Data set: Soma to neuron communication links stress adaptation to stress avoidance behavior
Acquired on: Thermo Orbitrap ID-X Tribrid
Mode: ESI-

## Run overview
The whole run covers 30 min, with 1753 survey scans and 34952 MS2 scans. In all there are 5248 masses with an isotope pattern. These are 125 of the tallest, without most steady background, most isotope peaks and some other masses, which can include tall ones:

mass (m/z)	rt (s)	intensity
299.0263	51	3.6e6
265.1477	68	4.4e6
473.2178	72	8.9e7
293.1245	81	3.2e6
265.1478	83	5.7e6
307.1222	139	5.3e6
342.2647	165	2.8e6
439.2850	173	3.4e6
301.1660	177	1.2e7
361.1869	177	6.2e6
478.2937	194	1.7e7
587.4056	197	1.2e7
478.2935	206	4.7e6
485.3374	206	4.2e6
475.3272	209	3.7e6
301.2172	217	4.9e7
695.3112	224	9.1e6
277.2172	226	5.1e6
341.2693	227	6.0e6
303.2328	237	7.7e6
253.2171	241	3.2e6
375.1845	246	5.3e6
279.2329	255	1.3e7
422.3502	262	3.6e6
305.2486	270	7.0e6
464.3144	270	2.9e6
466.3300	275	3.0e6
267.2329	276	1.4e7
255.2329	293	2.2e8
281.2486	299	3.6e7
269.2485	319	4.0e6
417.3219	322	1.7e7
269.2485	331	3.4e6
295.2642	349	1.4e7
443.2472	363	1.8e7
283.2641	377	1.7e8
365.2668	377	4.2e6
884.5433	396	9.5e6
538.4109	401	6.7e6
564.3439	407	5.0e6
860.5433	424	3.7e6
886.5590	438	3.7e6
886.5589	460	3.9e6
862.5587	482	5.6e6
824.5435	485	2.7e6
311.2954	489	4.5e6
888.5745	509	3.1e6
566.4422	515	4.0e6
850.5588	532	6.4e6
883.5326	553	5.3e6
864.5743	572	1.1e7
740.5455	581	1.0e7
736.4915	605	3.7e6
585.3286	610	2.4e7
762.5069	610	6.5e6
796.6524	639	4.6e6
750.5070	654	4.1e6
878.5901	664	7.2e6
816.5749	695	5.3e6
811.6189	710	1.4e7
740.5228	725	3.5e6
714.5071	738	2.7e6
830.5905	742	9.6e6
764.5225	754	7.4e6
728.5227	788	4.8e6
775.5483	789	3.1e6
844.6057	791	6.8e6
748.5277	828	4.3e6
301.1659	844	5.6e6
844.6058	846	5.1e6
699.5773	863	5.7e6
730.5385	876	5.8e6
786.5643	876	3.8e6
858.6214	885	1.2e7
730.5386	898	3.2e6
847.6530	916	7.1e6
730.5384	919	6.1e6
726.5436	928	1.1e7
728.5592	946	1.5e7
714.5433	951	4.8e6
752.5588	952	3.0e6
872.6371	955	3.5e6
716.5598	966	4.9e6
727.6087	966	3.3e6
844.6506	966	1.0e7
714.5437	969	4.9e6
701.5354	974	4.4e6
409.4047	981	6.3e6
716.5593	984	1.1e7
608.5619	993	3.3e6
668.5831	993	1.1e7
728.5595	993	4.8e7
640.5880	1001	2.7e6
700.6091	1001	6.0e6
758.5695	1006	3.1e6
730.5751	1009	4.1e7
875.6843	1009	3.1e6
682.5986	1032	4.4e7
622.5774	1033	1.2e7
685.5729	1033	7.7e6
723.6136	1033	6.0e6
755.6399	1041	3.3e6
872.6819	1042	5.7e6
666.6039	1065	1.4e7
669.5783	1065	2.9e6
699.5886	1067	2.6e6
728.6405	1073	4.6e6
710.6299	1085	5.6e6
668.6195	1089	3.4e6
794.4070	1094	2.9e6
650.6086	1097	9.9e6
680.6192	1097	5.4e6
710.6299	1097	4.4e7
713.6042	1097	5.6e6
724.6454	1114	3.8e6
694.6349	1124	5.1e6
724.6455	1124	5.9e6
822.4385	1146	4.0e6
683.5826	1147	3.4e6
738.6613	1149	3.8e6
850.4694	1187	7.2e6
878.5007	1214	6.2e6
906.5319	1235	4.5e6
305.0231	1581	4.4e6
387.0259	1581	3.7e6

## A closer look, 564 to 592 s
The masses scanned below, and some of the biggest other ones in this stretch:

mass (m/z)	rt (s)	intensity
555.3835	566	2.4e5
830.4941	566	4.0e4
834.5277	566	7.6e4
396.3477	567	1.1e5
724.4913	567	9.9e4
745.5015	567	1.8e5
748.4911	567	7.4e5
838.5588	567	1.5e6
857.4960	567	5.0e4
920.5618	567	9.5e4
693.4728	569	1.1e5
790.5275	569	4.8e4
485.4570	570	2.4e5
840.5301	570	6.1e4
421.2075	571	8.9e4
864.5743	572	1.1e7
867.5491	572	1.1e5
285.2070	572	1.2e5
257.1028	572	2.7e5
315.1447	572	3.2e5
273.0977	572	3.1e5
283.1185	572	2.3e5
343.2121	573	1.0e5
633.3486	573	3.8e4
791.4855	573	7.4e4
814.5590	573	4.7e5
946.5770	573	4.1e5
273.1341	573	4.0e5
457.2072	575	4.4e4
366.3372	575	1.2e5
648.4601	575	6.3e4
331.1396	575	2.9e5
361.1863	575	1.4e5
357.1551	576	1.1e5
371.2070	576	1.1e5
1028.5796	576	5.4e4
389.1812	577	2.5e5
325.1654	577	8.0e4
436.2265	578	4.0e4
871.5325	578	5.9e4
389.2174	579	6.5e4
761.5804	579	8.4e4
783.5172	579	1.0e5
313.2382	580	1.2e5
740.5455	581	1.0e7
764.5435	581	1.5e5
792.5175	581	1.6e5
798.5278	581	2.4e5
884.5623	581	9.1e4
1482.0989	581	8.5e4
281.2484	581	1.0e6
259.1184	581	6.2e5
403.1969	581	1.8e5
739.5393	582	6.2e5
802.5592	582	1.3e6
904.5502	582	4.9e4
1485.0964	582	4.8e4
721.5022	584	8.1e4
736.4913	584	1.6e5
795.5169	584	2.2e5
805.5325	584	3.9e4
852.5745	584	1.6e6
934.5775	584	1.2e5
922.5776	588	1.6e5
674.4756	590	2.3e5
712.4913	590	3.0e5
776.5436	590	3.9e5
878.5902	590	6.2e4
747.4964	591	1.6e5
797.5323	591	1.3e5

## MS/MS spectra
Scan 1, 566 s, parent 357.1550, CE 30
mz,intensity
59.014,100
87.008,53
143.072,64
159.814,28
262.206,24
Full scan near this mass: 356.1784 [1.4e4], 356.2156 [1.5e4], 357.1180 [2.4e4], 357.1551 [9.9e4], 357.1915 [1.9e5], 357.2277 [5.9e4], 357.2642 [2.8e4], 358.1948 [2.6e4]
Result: Ion formula probably C17H25O8-. Confidence 0.88. The spectrum may be mixed.
Peak formulas, by exact mass:
- 59.014 C2H3O2-
- 87.008 C3H3O3-
- 143.072 C7H11O3-

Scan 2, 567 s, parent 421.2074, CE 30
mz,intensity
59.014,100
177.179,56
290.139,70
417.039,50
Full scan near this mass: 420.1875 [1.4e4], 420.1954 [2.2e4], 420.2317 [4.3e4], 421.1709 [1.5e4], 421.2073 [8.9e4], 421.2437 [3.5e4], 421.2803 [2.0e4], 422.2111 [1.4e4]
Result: Ion formula probably C19H33O10-.

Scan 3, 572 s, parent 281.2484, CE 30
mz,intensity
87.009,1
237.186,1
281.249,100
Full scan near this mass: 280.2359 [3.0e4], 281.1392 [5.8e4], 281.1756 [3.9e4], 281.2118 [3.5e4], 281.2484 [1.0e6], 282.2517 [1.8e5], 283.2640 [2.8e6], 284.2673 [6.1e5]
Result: The ion is C18H33O2-. This ion alone may not settle the call. Confidence 0.94.
Peak formulas, by exact mass:
- 237.186 C15H25O2- loss of C3H8
- 281.249 C18H33O2- precursor

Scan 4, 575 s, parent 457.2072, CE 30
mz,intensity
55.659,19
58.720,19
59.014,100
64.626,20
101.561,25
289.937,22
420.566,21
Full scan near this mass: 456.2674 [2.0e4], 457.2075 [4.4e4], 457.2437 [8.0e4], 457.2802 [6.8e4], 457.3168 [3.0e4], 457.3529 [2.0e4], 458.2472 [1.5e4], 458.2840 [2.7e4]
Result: Ion formula probably C22H33O10-. This ion alone may not settle the call. Much of the strong signal is not assigned to this ion. The spectrum may be mixed.

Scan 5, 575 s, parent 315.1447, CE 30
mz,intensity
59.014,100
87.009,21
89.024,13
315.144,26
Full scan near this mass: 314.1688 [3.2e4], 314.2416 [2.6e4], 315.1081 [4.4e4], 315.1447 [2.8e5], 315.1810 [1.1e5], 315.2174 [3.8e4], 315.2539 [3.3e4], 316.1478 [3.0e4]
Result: The ion is C15H23O7-. Confidence 0.93.
Peak formulas, by exact mass:
- 59.014 C2H3O2-
- 87.009 C3H3O3-
- 89.024 C3H5O3-
- 315.144 C15H23O7- precursor

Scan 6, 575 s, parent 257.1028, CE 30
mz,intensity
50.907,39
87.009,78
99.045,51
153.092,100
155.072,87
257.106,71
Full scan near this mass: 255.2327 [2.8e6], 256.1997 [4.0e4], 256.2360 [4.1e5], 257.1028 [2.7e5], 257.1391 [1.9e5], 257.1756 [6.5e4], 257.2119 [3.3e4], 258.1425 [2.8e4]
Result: The ion is C12H17O6-. Confidence 0.99.
Peak formulas, by exact mass:
- 87.009 C3H3O3- loss of C9H14O3
- 99.045 C5H7O2- loss of C7H10O4
- 153.092 C9H13O2- loss of C3H4O4
- 155.072 C8H11O3- loss of C4H6O3
- 257.106 C12H17O6- precursor

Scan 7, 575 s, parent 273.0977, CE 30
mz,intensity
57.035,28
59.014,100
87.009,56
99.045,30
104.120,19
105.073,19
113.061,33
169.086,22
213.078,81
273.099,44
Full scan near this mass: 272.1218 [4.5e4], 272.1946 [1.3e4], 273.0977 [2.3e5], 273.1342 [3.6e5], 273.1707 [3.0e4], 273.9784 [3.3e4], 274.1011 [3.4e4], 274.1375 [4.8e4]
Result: The ion is C12H17O7-. Confidence 0.99.
Peak formulas, by exact mass:
- 57.035 C3H5O-
- 59.014 C2H3O2-
- 87.009 C3H3O3- loss of C9H14O4
- 99.045 C5H7O2- loss of C7H10O5
- 113.061 C6H9O2- loss of C6H8O5
- 213.078 C10H13O5- loss of C2H4O2
- 273.099 C12H17O7- precursor

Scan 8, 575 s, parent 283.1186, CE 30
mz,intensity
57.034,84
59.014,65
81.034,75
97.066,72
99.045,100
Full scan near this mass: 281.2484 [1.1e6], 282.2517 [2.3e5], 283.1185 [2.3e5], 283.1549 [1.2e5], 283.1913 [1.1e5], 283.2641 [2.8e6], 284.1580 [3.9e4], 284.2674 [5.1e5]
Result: The ion is C14H19O6-. Confidence 0.97.
Peak formulas, by exact mass:
- 57.034 C3H5O-
- 59.014 C2H3O2-
- 81.034 C5H5O-
- 97.066 C6H9O- loss of C8H10O5
- 99.045 C5H7O2- loss of C9H12O4

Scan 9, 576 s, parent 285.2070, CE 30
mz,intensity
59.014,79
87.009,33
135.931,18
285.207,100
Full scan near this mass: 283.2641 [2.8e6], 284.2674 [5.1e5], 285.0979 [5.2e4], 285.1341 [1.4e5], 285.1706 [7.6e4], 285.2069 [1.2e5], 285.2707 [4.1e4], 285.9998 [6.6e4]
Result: The ion is C16H29O4-. Confidence 0.94.
Peak formulas, by exact mass:
- 59.014 C2H3O2-
- 87.009 C3H3O3- loss of C13H26O
- 285.207 C16H29O4- precursor

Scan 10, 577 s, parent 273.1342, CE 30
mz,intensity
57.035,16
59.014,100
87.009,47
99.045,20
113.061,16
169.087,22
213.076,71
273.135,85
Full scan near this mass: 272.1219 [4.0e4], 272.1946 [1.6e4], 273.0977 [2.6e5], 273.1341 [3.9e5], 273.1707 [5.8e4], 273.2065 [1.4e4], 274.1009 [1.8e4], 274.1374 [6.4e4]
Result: The ion is C13H21O6-. Confidence 1.00.
Peak formulas, by exact mass:
- 57.035 C3H5O-
- 59.014 C2H3O2-
- 87.009 C3H3O3- loss of C10H18O3
- 99.045 C5H7O2- loss of C8H14O4
- 113.061 C6H9O2- loss of C7H12O4
- 169.087 C9H13O3- loss of C4H8O3
- 273.135 C13H21O6- precursor

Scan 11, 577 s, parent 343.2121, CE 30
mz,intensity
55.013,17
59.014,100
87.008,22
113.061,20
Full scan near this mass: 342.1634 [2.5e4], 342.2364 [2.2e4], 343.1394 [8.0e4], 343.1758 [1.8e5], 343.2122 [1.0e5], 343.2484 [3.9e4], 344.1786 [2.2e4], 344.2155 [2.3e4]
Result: The ion is C18H31O6-. Confidence 0.99.
Peak formulas, by exact mass:
- 59.014 C2H3O2-
- 87.008 C3H3O3-
- 113.061 C6H9O2-

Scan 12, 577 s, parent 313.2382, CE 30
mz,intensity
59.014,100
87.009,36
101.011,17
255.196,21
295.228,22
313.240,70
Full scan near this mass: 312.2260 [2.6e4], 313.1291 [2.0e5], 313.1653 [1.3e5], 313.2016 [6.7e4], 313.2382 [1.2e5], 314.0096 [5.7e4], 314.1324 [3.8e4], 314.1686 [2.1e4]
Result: The ion is C18H33O4-. Confidence 0.97.
Peak formulas, by exact mass:
- 59.014 C2H3O2-
- 87.009 C3H3O3-
- 255.196 C15H27O3- loss of C3H6O
- 295.228 C18H31O3- loss of H2O
- 313.240 C18H33O4- precursor

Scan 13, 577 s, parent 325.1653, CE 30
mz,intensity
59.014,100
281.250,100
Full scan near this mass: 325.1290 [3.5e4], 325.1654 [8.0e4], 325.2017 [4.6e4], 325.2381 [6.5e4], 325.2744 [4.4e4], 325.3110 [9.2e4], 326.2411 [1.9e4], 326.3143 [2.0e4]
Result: The ion is C17H25O6-. This ion alone may not settle the call. Confidence 0.94.
Peak formulas, by exact mass:
- 59.014 C2H3O2-

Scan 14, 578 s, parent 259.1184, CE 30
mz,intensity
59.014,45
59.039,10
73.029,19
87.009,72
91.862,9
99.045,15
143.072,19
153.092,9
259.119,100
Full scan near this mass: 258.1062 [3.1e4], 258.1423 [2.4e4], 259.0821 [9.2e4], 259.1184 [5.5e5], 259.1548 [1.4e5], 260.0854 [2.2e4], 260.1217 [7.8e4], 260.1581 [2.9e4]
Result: The ion is C12H19O6-. Confidence 1.00.
Peak formulas, by exact mass:
- 59.014 C2H3O2-
- 73.029 C3H5O2- loss of C9H14O4
- 87.009 C3H3O3- loss of C9H16O3
- 99.045 C5H7O2- loss of C7H12O4
- 143.072 C7H11O3- loss of C5H8O3
- 153.092 C9H13O2- loss of C3H6O4
- 259.119 C12H19O6- precursor

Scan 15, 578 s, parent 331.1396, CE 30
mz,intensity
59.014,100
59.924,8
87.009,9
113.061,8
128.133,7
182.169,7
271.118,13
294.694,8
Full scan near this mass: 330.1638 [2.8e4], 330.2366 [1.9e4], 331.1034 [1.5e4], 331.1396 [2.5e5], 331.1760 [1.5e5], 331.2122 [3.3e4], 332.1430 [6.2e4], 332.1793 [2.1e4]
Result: The ion is C15H23O8-. Confidence 0.99.
Peak formulas, by exact mass:
- 59.014 C2H3O2-
- 87.009 C3H3O3-
- 113.061 C6H9O2-
- 271.118 C13H19O6- loss of C2H4O2

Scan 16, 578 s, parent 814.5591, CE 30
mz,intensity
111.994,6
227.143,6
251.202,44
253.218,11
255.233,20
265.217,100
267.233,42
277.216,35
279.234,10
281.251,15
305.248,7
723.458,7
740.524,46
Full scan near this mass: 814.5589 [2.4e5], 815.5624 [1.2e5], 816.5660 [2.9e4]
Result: PC 34:3, C42H78NO8P, [M+CH3COO]-; phosphatidylcholine by its class-specific fragments. Sum composition; the individual chains are not resolved.
Peak formulas, by exact mass:
- 227.143 C9H24O4P-
- 251.202 C16H27O2-
- 253.218 C16H29O2-
- 255.233 C16H31O2-
- 265.217 C17H29O2-
- 267.233 C17H31O2-
- 279.234 C18H31O2-
- 305.248 C20H33O2-
- 740.524 C41H75NO8P- loss of C3H6O2

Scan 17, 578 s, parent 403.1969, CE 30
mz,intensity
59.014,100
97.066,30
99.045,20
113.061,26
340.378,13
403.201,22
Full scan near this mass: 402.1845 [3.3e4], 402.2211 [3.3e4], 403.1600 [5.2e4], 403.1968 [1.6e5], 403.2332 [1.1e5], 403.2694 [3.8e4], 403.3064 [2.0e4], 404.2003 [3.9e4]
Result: The ion is C19H31O9-. Confidence 0.99.
Peak formulas, by exact mass:
- 59.014 C2H3O2-
- 97.066 C6H9O-
- 99.045 C5H7O2-
- 113.061 C6H9O2-
- 403.201 C19H31O9- precursor

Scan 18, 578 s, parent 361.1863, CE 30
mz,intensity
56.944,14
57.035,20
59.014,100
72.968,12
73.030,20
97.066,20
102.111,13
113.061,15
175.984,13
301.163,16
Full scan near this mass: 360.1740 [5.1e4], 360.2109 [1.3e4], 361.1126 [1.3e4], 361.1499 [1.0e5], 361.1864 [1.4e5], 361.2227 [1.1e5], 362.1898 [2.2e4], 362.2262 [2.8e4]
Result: The ion is C17H29O8-. Confidence 1.00.
Peak formulas, by exact mass:
- 57.035 C3H5O-
- 59.014 C2H3O2-
- 73.030 C3H5O2-
- 97.066 C6H9O-
- 113.061 C6H9O2-

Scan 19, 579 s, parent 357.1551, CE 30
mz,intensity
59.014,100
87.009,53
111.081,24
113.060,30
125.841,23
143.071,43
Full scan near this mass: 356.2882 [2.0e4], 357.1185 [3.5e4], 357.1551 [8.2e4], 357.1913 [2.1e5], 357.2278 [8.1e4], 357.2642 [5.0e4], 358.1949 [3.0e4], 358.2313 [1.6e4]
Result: The ion is C17H25O8-. Confidence 0.96.
Peak formulas, by exact mass:
- 59.014 C2H3O2-
- 87.009 C3H3O3-
- 111.081 C7H11O-
- 113.060 C6H9O2-
- 143.071 C7H11O3-

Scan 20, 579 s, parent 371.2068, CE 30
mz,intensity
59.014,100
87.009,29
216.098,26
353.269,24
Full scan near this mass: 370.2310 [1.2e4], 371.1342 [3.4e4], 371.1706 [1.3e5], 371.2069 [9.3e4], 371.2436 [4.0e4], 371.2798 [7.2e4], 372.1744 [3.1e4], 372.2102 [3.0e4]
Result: The ion is C19H31O7-. Confidence 0.91.
Peak formulas, by exact mass:
- 59.014 C2H3O2-
- 87.009 C3H3O3-

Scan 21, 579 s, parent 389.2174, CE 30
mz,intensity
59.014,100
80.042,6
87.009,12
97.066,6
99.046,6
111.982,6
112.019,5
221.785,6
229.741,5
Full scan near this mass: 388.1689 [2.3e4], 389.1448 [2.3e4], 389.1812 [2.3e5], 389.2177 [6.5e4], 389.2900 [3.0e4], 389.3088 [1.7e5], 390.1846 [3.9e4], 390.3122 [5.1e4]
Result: The ion is C19H33O8-. Confidence 0.95.
Peak formulas, by exact mass:
- 59.014 C2H3O2-
- 87.009 C3H3O3-
- 97.066 C6H9O-
- 99.046 C5H7O2-

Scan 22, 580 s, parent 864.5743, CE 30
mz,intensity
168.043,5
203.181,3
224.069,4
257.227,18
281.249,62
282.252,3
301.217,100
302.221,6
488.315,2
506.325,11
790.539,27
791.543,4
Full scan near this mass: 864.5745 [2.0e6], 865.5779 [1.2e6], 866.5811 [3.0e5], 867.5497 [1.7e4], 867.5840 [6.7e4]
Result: [M+CH3COO]- of PC 18:1_20:5, C46H80NO8P (rule-based lipid annotation).
Peak formulas, by exact mass:
- 168.043 C4H11NO4P-
- 224.069 C7H15NO5P-
- 257.227 C19H29-
- 281.249 C18H33O2-
- 301.217 C20H29O2-
- 506.325 C25H49NO7P-
- 790.539 C45H77NO8P- loss of C3H6O2

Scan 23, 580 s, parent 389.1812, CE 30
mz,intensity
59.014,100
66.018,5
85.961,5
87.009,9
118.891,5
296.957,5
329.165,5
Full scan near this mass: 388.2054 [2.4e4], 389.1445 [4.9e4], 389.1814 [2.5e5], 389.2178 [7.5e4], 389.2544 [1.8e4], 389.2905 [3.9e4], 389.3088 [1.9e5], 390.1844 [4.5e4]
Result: The ion is C18H29O9-. Confidence 0.98.
Peak formulas, by exact mass:
- 59.014 C2H3O2-
- 87.009 C3H3O3-

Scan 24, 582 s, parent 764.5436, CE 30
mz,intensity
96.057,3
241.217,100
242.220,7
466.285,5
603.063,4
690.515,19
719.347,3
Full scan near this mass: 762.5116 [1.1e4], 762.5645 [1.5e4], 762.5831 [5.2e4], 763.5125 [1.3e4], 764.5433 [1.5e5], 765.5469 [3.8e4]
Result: Likely formula C38H76NO8P ([M+CH3COO]-, ion C40H79NO10P-). Confidence 0.94. Likely class: Glycerophospholipids.
Peak formulas, by exact mass:
- 241.217 C15H29O2-

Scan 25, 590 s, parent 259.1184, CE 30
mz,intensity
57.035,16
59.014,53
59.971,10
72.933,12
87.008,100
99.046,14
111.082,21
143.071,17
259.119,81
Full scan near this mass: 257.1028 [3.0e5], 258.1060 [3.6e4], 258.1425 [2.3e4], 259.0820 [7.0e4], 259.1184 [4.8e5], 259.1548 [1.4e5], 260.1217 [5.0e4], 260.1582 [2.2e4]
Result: The ion is C12H19O6-. Confidence 1.00.
Peak formulas, by exact mass:
- 57.035 C3H5O-
- 59.014 C2H3O2-
- 87.008 C3H3O3- loss of C9H16O3
- 99.046 C5H7O2- loss of C7H12O4
- 111.082 C7H11O- loss of C5H8O5
- 143.071 C7H11O3- loss of C5H8O3
- 259.119 C12H19O6- precursor

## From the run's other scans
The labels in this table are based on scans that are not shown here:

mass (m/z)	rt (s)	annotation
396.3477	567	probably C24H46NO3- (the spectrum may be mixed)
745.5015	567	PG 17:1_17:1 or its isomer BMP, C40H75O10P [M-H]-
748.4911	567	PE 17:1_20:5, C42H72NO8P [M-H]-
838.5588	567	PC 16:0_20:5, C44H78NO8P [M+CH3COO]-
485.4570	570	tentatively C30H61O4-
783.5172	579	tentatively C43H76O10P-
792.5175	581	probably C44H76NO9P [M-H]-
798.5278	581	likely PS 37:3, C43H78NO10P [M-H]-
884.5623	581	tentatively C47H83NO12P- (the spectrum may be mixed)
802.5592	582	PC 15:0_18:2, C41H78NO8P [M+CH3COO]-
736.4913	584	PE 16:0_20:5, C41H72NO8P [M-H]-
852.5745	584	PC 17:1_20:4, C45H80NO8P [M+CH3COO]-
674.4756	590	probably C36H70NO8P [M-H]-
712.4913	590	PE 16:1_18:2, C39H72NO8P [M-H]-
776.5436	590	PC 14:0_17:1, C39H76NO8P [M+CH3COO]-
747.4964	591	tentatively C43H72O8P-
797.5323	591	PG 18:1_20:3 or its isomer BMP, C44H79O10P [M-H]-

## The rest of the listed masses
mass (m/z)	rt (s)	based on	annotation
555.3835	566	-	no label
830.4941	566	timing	probably [M-H+CH3COONa]- of the molecule that gives 748.4911 (PE 17:1_20:5)
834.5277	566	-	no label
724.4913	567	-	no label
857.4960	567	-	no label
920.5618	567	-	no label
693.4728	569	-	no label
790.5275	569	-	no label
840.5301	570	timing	probably [M+Cl]- of the molecule that gives 864.5743 (PC 18:1_20:5)
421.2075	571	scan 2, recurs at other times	tentatively C19H33O10- (perhaps background, or a peak's tail)
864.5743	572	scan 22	PC 18:1_20:5, C46H80NO8P [M+CH3COO]-
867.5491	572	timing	probably [M+NO3]- of the molecule that gives 864.5743 (PC 18:1_20:5)
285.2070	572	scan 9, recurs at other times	C16H29O4- (perhaps background, or a peak's tail)
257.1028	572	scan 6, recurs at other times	C12H17O6- (perhaps background, or a peak's tail)
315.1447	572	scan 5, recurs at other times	C15H23O7- (perhaps background, or a peak's tail)
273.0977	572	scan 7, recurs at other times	C12H17O7- (perhaps background, or a peak's tail)
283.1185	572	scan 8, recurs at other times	C14H19O6- (perhaps background, or a peak's tail)
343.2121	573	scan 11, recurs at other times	C18H31O6- (perhaps background, or a peak's tail)
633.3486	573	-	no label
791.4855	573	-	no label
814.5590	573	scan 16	PC 34:3, C42H78NO8P [M+CH3COO]-
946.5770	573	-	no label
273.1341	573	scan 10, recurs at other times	C13H21O6- (perhaps background, or a peak's tail)
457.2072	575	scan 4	tentatively C22H33O10- (the spectrum may be mixed)
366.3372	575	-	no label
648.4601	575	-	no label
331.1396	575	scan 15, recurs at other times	C15H23O8- (perhaps background, or a peak's tail)
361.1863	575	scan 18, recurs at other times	C17H29O8- (perhaps background, or a peak's tail)
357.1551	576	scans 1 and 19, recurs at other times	tentatively C17H25O8- (the spectrum may be mixed) (perhaps background, or a peak's tail)
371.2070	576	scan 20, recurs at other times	C19H31O7- (perhaps background, or a peak's tail)
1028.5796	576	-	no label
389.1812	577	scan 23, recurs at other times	C18H29O9- (perhaps background, or a peak's tail)
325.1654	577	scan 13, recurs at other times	probably C17H25O6- (perhaps background, or a peak's tail)
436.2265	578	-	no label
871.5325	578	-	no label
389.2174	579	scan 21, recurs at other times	C19H33O8- (perhaps background, or a peak's tail)
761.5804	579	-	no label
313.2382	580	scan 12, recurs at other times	C18H33O4- (perhaps background, or a peak's tail)
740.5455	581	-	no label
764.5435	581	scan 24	probably C38H76NO8P [M+CH3COO]-
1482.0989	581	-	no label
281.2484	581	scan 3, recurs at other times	probably C18H33O2- (perhaps background, or a peak's tail)
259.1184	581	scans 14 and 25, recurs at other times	C12H19O6- (perhaps background, or a peak's tail)
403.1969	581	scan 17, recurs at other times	C19H31O9- (perhaps background, or a peak's tail)
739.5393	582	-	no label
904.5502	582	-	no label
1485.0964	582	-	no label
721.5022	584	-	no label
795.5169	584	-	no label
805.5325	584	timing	probably [M+NO3]- of the molecule that gives 802.5592 (PC 15:0_18:2)
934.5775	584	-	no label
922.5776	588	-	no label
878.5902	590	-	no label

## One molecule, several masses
- At 567 s, 2 masses probably come from one molecule, PE 17:1_20:5 (C42H72NO8P): 748.4911 [M-H]- and 830.4941 [M-H+CH3COONa]-.
- At 572 s, 3 masses probably come from one molecule, PC 18:1_20:5 (C46H80NO8P): 864.5743 [M+CH3COO]-, 840.5301 [M+Cl]- and 867.5491 [M+NO3]-.
- At 582 s, 2 masses probably come from one molecule, PC 15:0_18:2 (C41H78NO8P): 802.5592 [M+CH3COO]- and 805.5325 [M+NO3]-.